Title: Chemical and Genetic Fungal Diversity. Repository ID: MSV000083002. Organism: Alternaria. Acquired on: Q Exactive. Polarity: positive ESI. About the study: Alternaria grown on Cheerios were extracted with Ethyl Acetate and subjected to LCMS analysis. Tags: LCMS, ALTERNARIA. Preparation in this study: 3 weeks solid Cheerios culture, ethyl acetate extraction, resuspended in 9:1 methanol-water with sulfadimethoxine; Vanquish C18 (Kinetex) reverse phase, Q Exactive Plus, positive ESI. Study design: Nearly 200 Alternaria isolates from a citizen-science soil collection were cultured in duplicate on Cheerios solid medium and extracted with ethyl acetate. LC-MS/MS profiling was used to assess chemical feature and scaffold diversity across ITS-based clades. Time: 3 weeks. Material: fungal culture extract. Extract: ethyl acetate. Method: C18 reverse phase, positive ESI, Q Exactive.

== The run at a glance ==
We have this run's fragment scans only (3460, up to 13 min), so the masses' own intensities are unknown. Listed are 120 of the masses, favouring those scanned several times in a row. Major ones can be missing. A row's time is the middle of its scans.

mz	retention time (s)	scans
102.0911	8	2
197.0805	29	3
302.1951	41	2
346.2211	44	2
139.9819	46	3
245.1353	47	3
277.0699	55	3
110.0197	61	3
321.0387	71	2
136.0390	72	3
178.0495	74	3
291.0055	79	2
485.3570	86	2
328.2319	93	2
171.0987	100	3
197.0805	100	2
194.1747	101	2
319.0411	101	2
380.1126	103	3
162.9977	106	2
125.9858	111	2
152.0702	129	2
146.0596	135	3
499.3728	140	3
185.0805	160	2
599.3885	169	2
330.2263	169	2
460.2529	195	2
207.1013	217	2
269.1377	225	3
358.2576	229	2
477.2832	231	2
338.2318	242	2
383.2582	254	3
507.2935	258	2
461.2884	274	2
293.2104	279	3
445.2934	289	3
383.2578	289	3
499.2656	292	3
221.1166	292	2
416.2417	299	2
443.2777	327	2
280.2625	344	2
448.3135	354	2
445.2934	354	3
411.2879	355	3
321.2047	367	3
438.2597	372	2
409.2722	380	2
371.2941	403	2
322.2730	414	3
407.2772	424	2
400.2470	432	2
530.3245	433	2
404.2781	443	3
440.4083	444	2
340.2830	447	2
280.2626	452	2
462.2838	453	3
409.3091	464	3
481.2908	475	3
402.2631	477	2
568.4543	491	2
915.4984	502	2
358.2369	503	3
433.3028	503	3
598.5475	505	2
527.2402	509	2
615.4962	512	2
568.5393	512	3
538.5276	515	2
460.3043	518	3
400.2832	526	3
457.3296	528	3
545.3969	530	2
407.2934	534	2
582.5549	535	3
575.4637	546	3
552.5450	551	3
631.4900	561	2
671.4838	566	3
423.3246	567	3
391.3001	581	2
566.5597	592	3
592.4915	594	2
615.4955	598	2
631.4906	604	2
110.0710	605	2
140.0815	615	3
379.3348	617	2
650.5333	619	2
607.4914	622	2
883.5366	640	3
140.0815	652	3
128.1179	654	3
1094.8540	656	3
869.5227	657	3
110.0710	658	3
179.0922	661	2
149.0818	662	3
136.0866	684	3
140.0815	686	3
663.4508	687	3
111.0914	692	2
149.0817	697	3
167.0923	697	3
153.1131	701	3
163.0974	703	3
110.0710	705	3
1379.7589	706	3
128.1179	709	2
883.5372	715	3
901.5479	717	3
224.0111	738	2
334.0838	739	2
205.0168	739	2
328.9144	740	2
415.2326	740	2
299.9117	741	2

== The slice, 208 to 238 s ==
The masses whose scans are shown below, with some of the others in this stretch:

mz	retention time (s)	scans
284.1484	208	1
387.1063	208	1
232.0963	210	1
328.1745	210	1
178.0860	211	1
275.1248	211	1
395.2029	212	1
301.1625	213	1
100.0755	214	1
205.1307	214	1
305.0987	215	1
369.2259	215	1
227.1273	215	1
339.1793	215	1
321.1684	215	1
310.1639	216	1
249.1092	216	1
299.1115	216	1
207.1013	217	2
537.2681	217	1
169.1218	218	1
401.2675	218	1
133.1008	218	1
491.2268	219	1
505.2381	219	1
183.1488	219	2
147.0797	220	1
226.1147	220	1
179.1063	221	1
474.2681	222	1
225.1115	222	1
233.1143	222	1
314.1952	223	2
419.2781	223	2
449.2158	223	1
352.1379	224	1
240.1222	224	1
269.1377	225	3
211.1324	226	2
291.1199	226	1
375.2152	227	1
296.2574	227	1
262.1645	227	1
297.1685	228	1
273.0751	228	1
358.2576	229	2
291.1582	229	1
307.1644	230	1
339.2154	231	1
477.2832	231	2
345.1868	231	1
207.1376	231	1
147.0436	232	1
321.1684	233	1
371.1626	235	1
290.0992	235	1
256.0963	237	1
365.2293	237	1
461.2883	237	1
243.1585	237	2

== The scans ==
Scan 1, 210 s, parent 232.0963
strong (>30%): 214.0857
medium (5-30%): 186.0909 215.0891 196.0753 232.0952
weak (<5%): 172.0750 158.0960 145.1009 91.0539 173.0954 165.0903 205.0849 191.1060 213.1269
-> Likely formula C13H13NO3 ([M+H]+, ion C13H14NO3+). Estimated probability 0.81.
Assigned peaks: 186.0909 C12H12NO+; 196.0753 C13H10NO+; 214.0857 C13H12NO2+; 232.0952 precursor

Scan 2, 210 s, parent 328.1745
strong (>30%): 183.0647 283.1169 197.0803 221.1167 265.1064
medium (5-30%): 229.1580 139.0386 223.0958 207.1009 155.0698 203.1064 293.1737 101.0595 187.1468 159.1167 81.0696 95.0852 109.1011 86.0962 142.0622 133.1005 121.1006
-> Likely formula C16H22O6 ([M+NH4]+, ion C16H26NO6+). Estimated probability 0.92.
Assigned peaks: 81.0696 C6H9+; 95.0852 C7H11+; 101.0595 C5H9O2+; 109.1011 C8H13+; 133.1005 C10H13+; 139.0386 C7H7O3+; 155.0698 C8H11O3+; 159.1167 C12H15+; 183.0647 C9H11O4+; 187.1468 C14H19+; 197.0803 C10H13O4+; 203.1064 C13H15O2+; 207.1009 C12H15O3+; 221.1167 C13H17O3+; 223.0958 C12H15O4+; 265.1064 C14H17O5+; 283.1169 C14H19O6+

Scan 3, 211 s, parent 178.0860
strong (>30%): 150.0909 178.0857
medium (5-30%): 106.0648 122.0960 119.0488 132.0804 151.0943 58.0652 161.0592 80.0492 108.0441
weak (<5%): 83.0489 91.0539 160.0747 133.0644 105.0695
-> The ion is C10H12NO2+. Estimated probability 1.00.
Assigned peaks: 58.0652 C3H8N+; 80.0492 C5H6N+; 106.0648 C7H8N+; 108.0441 C6H6NO+; 119.0488 C8H7O+; 122.0960 C8H12N+; 132.0804 C9H10N+; 150.0909 C9H12NO+; 161.0592 C10H9O2+; 178.0857 precursor

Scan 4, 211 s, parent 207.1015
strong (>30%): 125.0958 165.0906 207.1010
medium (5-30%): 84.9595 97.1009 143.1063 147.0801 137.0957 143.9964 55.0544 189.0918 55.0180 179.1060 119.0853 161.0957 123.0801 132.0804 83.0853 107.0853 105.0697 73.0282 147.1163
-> Tentative composition C12H15O3+. A better scan would help confirm this. Estimated probability 0.68.
Assigned peaks: 55.0180 C3H3O+; 55.0544 C4H7+; 73.0282 C3H5O2+; 83.0853 C6H11+; 105.0697 C8H9+; 107.0853 C8H11+; 119.0853 C9H11+; 123.0801 C8H11O+; 125.0958 C8H13O+; 137.0957 C9H13O+; 147.0801 C10H11O+; 161.0957 C11H13O+; 165.0906 C10H13O2+; 179.1060 C11H15O2+; 207.1010 precursor

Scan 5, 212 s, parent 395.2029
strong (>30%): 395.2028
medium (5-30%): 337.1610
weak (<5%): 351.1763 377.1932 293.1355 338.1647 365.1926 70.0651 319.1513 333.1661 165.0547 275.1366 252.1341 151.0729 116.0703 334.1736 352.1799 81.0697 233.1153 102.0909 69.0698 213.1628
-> Likely formula C19H32O7 ([M+Na]+, ion C19H32NaO7+). Estimated probability 0.93.
Assigned peaks: 293.1355 C14H22NaO5+; 319.1513 C16H24NaO5+; 333.1661 C17H26NaO5+; 337.1610 C16H26NaO6+; 351.1763 C17H28NaO6+; 365.1926 C18H30NaO6+; 377.1932 C19H30NaO6+; 395.2028 precursor

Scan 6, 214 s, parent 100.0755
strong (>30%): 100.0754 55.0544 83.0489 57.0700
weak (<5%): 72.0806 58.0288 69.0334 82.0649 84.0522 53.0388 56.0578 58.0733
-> The ion is C5H10NO+. Estimated probability 1.00.
Assigned peaks: 55.0544 C4H7+; 57.0700 C4H9+; 72.0806 C4H10N+; 83.0489 C5H7O+; 100.0754 precursor

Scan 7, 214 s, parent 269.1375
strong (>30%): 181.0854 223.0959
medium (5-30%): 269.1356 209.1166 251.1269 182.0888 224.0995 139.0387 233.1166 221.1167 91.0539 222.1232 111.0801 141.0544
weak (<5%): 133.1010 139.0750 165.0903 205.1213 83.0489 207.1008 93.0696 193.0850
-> The ion is C14H21O5+. May be an in-source fragment. Estimated probability 1.00.
Assigned peaks: 83.0489 C5H7O+; 91.0539 C7H7+; 111.0801 C7H11O+; 133.1010 C10H13+; 139.0387 C7H7O3+; 139.0750 C8H11O2+; 141.0544 C7H9O3+; 165.0903 C10H13O2+; 181.0854 C10H13O3+; 205.1213 C13H17O2+; 209.1166 C12H17O3+; 221.1167 C13H17O3+; 223.0959 C12H15O4+; 233.1166 C14H17O3+; 251.1269 C14H19O4+; 269.1356 precursor

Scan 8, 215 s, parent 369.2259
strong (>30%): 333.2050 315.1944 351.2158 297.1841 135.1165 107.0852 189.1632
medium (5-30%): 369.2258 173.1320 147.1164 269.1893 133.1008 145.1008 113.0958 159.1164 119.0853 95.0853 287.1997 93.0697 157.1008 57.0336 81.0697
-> The ion is C20H33O6+. Estimated probability 0.99.
Assigned peaks: 57.0336 C3H5O+; 81.0697 C6H9+; 93.0697 C7H9+; 95.0853 C7H11+; 107.0852 C8H11+; 113.0958 C7H13O+; 119.0853 C9H11+; 133.1008 C10H13+; 135.1165 C10H15+; 145.1008 C11H13+; 147.1164 C11H15+; 157.1008 C12H13+; 159.1164 C12H15+; 173.1320 C13H17+; 189.1632 C14H21+; 269.1893 C19H25O+; 287.1997 C19H27O2+; 297.1841 C20H25O2+; 315.1944 C20H27O3+; 333.2050 C20H29O4+; 351.2158 C20H31O5+; 369.2258 precursor

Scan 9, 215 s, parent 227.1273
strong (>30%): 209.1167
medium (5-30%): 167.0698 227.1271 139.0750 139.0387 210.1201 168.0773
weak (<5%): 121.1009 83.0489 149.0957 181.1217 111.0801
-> The ion is C12H19O4+. Estimated probability 1.00. Likely class: Pyrans.
Assigned peaks: 139.0387 C7H7O3+; 139.0750 C8H11O2+; 167.0698 C9H11O3+; 209.1167 C12H17O3+; 227.1271 precursor

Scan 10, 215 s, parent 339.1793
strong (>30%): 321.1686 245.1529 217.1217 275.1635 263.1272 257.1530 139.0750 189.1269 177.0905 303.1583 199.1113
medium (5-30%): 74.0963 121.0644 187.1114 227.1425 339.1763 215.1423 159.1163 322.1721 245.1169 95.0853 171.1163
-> The ion is C18H27O6+. Estimated probability 0.97.
Assigned peaks: 95.0853 C7H11+; 121.0644 C8H9O+; 139.0750 C8H11O2+; 159.1163 C12H15+; 171.1163 C13H15+; 177.0905 C11H13O2+; 187.1114 C13H15O+; 189.1269 C13H17O+; 215.1423 C15H19O+; 217.1217 C14H17O2+; 227.1425 C16H19O+; 245.1169 C15H17O3+; 245.1529 C16H21O2+; 257.1530 C17H21O2+; 263.1272 C15H19O4+; 275.1635 C17H23O3+; 303.1583 C18H23O4+; 321.1686 C18H25O5+; 339.1763 precursor

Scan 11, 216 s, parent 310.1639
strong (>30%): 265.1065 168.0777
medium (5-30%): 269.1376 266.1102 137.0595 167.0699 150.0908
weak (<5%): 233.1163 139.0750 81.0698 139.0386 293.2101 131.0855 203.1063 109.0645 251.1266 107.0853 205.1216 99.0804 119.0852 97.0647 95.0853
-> The ion is C16H24NO5+. Estimated probability 0.95.
Assigned peaks: 137.0595 C8H9O2+; 150.0908 C9H12NO+; 167.0699 C9H11O3+; 168.0777 C9H12O3+•; 233.1163 C14H17O3+; 265.1065 C14H17O5+; 269.1376 C14H21O5+

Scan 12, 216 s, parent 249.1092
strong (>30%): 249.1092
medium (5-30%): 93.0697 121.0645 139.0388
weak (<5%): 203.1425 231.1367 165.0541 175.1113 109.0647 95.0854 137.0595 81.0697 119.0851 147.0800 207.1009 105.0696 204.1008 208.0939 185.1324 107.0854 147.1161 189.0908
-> Likely formula C12H18O4 ([M+Na]+, ion C12H18NaO4+). This ion alone may not settle the call. Estimated probability 0.91.
Assigned peaks: 81.0697 C6H9+; 93.0697 C7H9+; 95.0854 C7H11+; 105.0696 C8H9+; 107.0854 C8H11+; 109.0647 C7H9O+; 119.0851 C9H11+; 121.0645 C8H9O+; 137.0595 C8H9O2+; 139.0388 C7H7O3+; 147.0800 C10H11O+; 147.1161 C11H15+; 165.0541 C9H9O3+; 175.1113 C12H15O+; 189.0908 C12H13O2+; 207.1009 C12H15O3+; 249.1092 precursor

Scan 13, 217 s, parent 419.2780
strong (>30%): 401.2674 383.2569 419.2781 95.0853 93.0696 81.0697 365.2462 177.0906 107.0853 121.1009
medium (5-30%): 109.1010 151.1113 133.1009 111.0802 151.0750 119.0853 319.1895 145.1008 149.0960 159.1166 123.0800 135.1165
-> Likely formula C25H38O5 ([M+H]+, ion C25H39O5+). Estimated probability 0.86.
Assigned peaks: 81.0697 C6H9+; 93.0696 C7H9+; 95.0853 C7H11+; 107.0853 C8H11+; 109.1010 C8H13+; 111.0802 C7H11O+; 119.0853 C9H11+; 123.0800 C8H11O+; 133.1009 C10H13+; 135.1165 C10H15+; 145.1008 C11H13+; 149.0960 C10H13O+; 151.0750 C9H11O2+; 151.1113 C10H15O+; 159.1166 C12H15+; 177.0906 C11H13O2+; 319.1895 C19H27O4+; 365.2462 C25H33O2+; 383.2569 C25H35O3+; 401.2674 C25H37O4+; 419.2781 precursor

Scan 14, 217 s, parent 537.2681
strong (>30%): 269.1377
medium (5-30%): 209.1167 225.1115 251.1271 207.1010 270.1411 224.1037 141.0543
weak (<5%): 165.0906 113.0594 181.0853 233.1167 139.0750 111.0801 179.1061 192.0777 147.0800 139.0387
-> The ion is C28H41O10+. Estimated probability 0.99. Likely class: Pyrans.
Assigned peaks: 113.0594 C6H9O2+; 141.0543 C7H9O3+; 165.0906 C10H13O2+; 181.0853 C10H13O3+; 207.1010 C12H15O3+; 209.1167 C12H17O3+; 225.1115 C12H17O4+; 251.1271 C14H19O4+; 269.1377 C14H21O5+

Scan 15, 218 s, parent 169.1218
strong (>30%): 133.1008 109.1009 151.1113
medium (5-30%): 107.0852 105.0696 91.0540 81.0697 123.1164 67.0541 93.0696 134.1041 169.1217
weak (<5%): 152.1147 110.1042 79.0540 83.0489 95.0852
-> The ion is C10H17O2+. Estimated probability 1.00.
Assigned peaks: 67.0541 C5H7+; 81.0697 C6H9+; 91.0540 C7H7+; 93.0696 C7H9+; 105.0696 C8H9+; 107.0852 C8H11+; 109.1009 C8H13+; 123.1164 C9H15+; 133.1008 C10H13+; 151.1113 C10H15O+; 169.1217 precursor

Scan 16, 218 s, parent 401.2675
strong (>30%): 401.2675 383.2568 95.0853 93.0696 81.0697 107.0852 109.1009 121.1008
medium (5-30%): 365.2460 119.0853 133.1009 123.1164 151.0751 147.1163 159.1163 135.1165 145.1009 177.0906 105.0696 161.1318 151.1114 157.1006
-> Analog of terpestacin (CC1=CCC2(C)C(=O)C(=O)C(=C(C)CO)C2CCC(C)C(O)CCC(C)=CCC1); mass difference -2.0157, -H2. Ion C25H37O4+, neutral C25H36O4. The formula is firmer than the structure.
Assigned peaks: 81.0697 C6H9+; 93.0696 C7H9+; 95.0853 C7H11+; 105.0696 C8H9+; 107.0852 C8H11+; 109.1009 C8H13+; 119.0853 C9H11+; 123.1164 C9H15+; 133.1009 C10H13+; 135.1165 C10H15+; 145.1009 C11H13+; 147.1163 C11H15+; 151.0751 C9H11O2+; 157.1006 C12H13+; 159.1163 C12H15+; 161.1318 C12H17+; 177.0906 C11H13O2+; 365.2460 C25H33O2+; 383.2568 C25H35O3+; 401.2675 precursor

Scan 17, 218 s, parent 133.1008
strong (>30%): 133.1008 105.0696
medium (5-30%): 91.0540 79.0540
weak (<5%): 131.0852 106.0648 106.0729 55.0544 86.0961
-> The ion is C10H13+. Estimated probability 1.00.
Assigned peaks: 79.0540 C6H7+; 91.0540 C7H7+; 105.0696 C8H9+; 133.1008 precursor

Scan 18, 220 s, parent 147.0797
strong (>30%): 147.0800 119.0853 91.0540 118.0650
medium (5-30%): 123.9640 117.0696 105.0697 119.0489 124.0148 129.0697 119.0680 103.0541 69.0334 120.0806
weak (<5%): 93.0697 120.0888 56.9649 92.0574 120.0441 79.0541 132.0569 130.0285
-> The ion is C10H11O+. Estimated probability 1.00.
Assigned peaks: 69.0334 C4H5O+; 91.0540 C7H7+; 93.0697 C7H9+; 103.0541 C8H7+; 105.0697 C8H9+; 117.0696 C9H9+; 119.0489 C8H7O+; 119.0853 C9H11+; 129.0697 C10H9+; 147.0800 precursor

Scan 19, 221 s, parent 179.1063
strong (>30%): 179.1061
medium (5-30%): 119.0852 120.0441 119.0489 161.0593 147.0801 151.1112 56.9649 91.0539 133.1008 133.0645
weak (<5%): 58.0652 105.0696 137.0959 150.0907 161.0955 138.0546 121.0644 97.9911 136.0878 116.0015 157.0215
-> The ion is C11H15O2+. Estimated probability 1.00.
Assigned peaks: 91.0539 C7H7+; 105.0696 C8H9+; 119.0489 C8H7O+; 119.0852 C9H11+; 121.0644 C8H9O+; 133.0645 C9H9O+; 133.1008 C10H13+; 136.0878 C9H12O+•; 137.0959 C9H13O+; 147.0801 C10H11O+; 151.1112 C10H15O+; 161.0955 C11H13O+; 179.1061 precursor

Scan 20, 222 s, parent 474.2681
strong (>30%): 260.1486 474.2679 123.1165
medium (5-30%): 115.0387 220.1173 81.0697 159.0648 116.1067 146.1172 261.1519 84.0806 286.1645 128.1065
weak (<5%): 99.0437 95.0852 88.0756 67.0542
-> Likely formula C23H39NO9 ([M+H]+, ion C23H40NO9+). Estimated probability 0.93. Likely class: Carboxylic acids and derivatives.
Assigned peaks: 81.0697 C6H9+; 84.0806 C5H10N+; 115.0387 C5H7O3+; 116.1067 C6H14NO+; 123.1165 C9H15+; 128.1065 C7H14NO+; 146.1172 C7H16NO2+; 159.0648 C7H11O4+; 220.1173 C9H18NO5+; 260.1486 C12H22NO5+; 286.1645 C14H24NO5+; 474.2679 precursor
Structure candidates for C23H39NO9 [M+H]+, most likely first: 22% COC(=O)CCC(=O)OCCOCCN1C(C)(C)CC(OC(=O)CCC(=O)OC)CC1(C)C (in silico); 78% not listed

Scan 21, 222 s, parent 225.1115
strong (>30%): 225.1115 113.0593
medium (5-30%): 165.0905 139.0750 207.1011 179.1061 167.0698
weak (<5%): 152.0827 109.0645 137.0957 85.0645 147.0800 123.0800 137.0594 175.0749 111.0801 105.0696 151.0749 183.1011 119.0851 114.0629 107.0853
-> The ion is C12H17O4+. Estimated probability 1.00.
Assigned peaks: 85.0645 C5H9O+; 105.0696 C8H9+; 109.0645 C7H9O+; 111.0801 C7H11O+; 113.0593 C6H9O2+; 123.0800 C8H11O+; 137.0594 C8H9O2+; 137.0957 C9H13O+; 139.0750 C8H11O2+; 147.0800 C10H11O+; 151.0749 C9H11O2+; 152.0827 C9H12O2+•; 165.0905 C10H13O2+; 167.0698 C9H11O3+; 175.0749 C11H11O2+; 179.1061 C11H15O2+; 183.1011 C10H15O3+; 207.1011 C12H15O3+; 225.1115 precursor

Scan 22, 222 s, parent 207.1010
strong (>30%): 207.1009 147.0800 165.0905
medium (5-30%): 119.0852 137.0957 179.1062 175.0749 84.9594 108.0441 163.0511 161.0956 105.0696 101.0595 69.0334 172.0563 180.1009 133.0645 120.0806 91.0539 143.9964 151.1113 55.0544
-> Level 4: C12H15O3+.
Assigned peaks: 55.0544 C4H7+; 69.0334 C4H5O+; 91.0539 C7H7+; 101.0595 C5H9O2+; 105.0696 C8H9+; 119.0852 C9H11+; 133.0645 C9H9O+; 137.0957 C9H13O+; 147.0800 C10H11O+; 151.1113 C10H15O+; 161.0956 C11H13O+; 165.0905 C10H13O2+; 175.0749 C11H11O2+; 179.1062 C11H15O2+; 207.1009 precursor

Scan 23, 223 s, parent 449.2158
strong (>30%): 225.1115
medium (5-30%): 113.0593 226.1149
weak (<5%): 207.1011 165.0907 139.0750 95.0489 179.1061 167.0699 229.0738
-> The ion is C24H33O8+. Estimated probability 0.99.
Assigned peaks: 95.0489 C6H7O+; 113.0593 C6H9O2+; 139.0750 C8H11O2+; 165.0907 C10H13O2+; 207.1011 C12H15O3+; 225.1115 C12H17O4+

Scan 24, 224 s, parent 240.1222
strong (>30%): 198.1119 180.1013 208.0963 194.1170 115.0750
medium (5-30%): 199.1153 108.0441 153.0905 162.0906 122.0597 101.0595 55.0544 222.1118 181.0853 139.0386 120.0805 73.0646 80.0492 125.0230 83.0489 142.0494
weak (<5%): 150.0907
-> Likely formula C12H17NO4 ([M+H]+, ion C12H18NO4+). Estimated probability 0.97.
Assigned peaks: 55.0544 C4H7+; 73.0646 C4H9O+; 80.0492 C5H6N+; 83.0489 C5H7O+; 101.0595 C5H9O2+; 108.0441 C6H6NO+; 115.0750 C6H11O2+; 120.0805 C8H10N+; 122.0597 C7H8NO+; 125.0230 C6H5O3+; 139.0386 C7H7O3+; 142.0494 C6H8NO3+; 150.0907 C9H12NO+; 153.0905 C9H13O2+; 162.0906 C10H12NO+; 180.1013 C10H14NO2+; 181.0853 C10H13O3+; 194.1170 C11H16NO2+; 198.1119 C10H16NO3+; 208.0963 C11H14NO3+; 222.1118 C12H16NO3+

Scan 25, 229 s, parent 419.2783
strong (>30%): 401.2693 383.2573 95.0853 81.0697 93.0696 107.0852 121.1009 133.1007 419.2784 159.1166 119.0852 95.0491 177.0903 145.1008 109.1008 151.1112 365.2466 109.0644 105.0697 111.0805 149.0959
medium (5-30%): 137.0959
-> Likely formula C25H38O5 ([M+H]+, ion C25H39O5+). Estimated probability 0.86.
Assigned peaks: 81.0697 C6H9+; 93.0696 C7H9+; 95.0491 C6H7O+; 95.0853 C7H11+; 105.0697 C8H9+; 107.0852 C8H11+; 109.0644 C7H9O+; 109.1008 C8H13+; 111.0805 C7H11O+; 119.0852 C9H11+; 133.1007 C10H13+; 137.0959 C9H13O+; 145.1008 C11H13+; 149.0959 C10H13O+; 151.1112 C10H15O+; 159.1166 C12H15+; 177.0903 C11H13O2+; 365.2466 C25H33O2+; 383.2573 C25H35O3+; 419.2784 precursor

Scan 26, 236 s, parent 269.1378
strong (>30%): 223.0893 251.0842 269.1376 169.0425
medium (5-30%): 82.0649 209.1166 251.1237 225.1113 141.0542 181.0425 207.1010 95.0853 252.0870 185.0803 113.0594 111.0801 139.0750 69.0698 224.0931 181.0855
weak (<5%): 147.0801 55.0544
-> Likely formula C14H20O5 ([M+H]+, ion C14H21O5+). Much of the strong signal is not assigned to this ion.

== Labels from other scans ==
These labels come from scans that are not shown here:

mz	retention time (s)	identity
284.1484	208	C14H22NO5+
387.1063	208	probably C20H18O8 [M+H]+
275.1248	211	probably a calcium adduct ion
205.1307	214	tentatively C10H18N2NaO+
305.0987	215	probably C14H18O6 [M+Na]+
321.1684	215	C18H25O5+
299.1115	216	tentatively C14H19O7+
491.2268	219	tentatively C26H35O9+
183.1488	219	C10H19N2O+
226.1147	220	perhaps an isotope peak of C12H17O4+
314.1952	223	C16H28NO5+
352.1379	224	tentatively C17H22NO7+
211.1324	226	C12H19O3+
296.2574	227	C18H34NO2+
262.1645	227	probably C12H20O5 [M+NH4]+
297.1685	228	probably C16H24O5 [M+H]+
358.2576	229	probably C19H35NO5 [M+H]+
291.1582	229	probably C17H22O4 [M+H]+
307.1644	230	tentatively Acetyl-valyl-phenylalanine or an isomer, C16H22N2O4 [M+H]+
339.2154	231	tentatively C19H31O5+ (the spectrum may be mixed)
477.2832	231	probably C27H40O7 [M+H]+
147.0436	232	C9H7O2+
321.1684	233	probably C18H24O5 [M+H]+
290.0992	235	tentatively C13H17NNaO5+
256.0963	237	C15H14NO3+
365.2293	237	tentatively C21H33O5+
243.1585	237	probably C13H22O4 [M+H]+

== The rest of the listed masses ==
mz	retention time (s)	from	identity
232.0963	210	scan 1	probably C13H13NO3 [M+H]+
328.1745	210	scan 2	probably C16H22O6 [M+NH4]+
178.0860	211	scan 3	C10H12NO2+
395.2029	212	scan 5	probably C19H32O7 [M+Na]+
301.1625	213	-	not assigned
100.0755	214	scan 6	C5H10NO+
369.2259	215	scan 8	C20H33O6+
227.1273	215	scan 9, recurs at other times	C12H19O4+ (perhaps background, or a peak's tail)
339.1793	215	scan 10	C18H27O6+
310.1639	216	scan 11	C16H24NO5+
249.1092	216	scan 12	probably C12H18O4 [M+Na]+
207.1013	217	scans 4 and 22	tentatively C12H15O3+
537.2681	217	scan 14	C28H41O10+
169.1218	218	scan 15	C10H17O2+
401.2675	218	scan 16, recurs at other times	C25H37O4+ (perhaps background, or a peak's tail)
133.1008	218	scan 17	C10H13+
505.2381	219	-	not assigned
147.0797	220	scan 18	C10H11O+
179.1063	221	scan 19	C11H15O2+
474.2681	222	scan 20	probably C23H39NO9 [M+H]+
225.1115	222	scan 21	C12H17O4+
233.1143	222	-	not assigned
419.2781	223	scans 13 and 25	probably C25H38O5 [M+H]+
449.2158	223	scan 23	C24H33O8+
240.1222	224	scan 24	probably C12H17NO4 [M+H]+
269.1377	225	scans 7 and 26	probably C14H20O5 [M+H]+ (the spectrum may be mixed)
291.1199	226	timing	probably [M+Na]+ of the molecule that gives 269.1377 (C14H20O5)
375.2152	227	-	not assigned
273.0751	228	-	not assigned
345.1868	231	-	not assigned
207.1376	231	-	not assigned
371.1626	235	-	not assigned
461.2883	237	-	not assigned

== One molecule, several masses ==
- At 225 s, 2 masses probably come from one molecule, C14H20O5: 269.1377 [M+H]+ and 291.1199 [M+Na]+.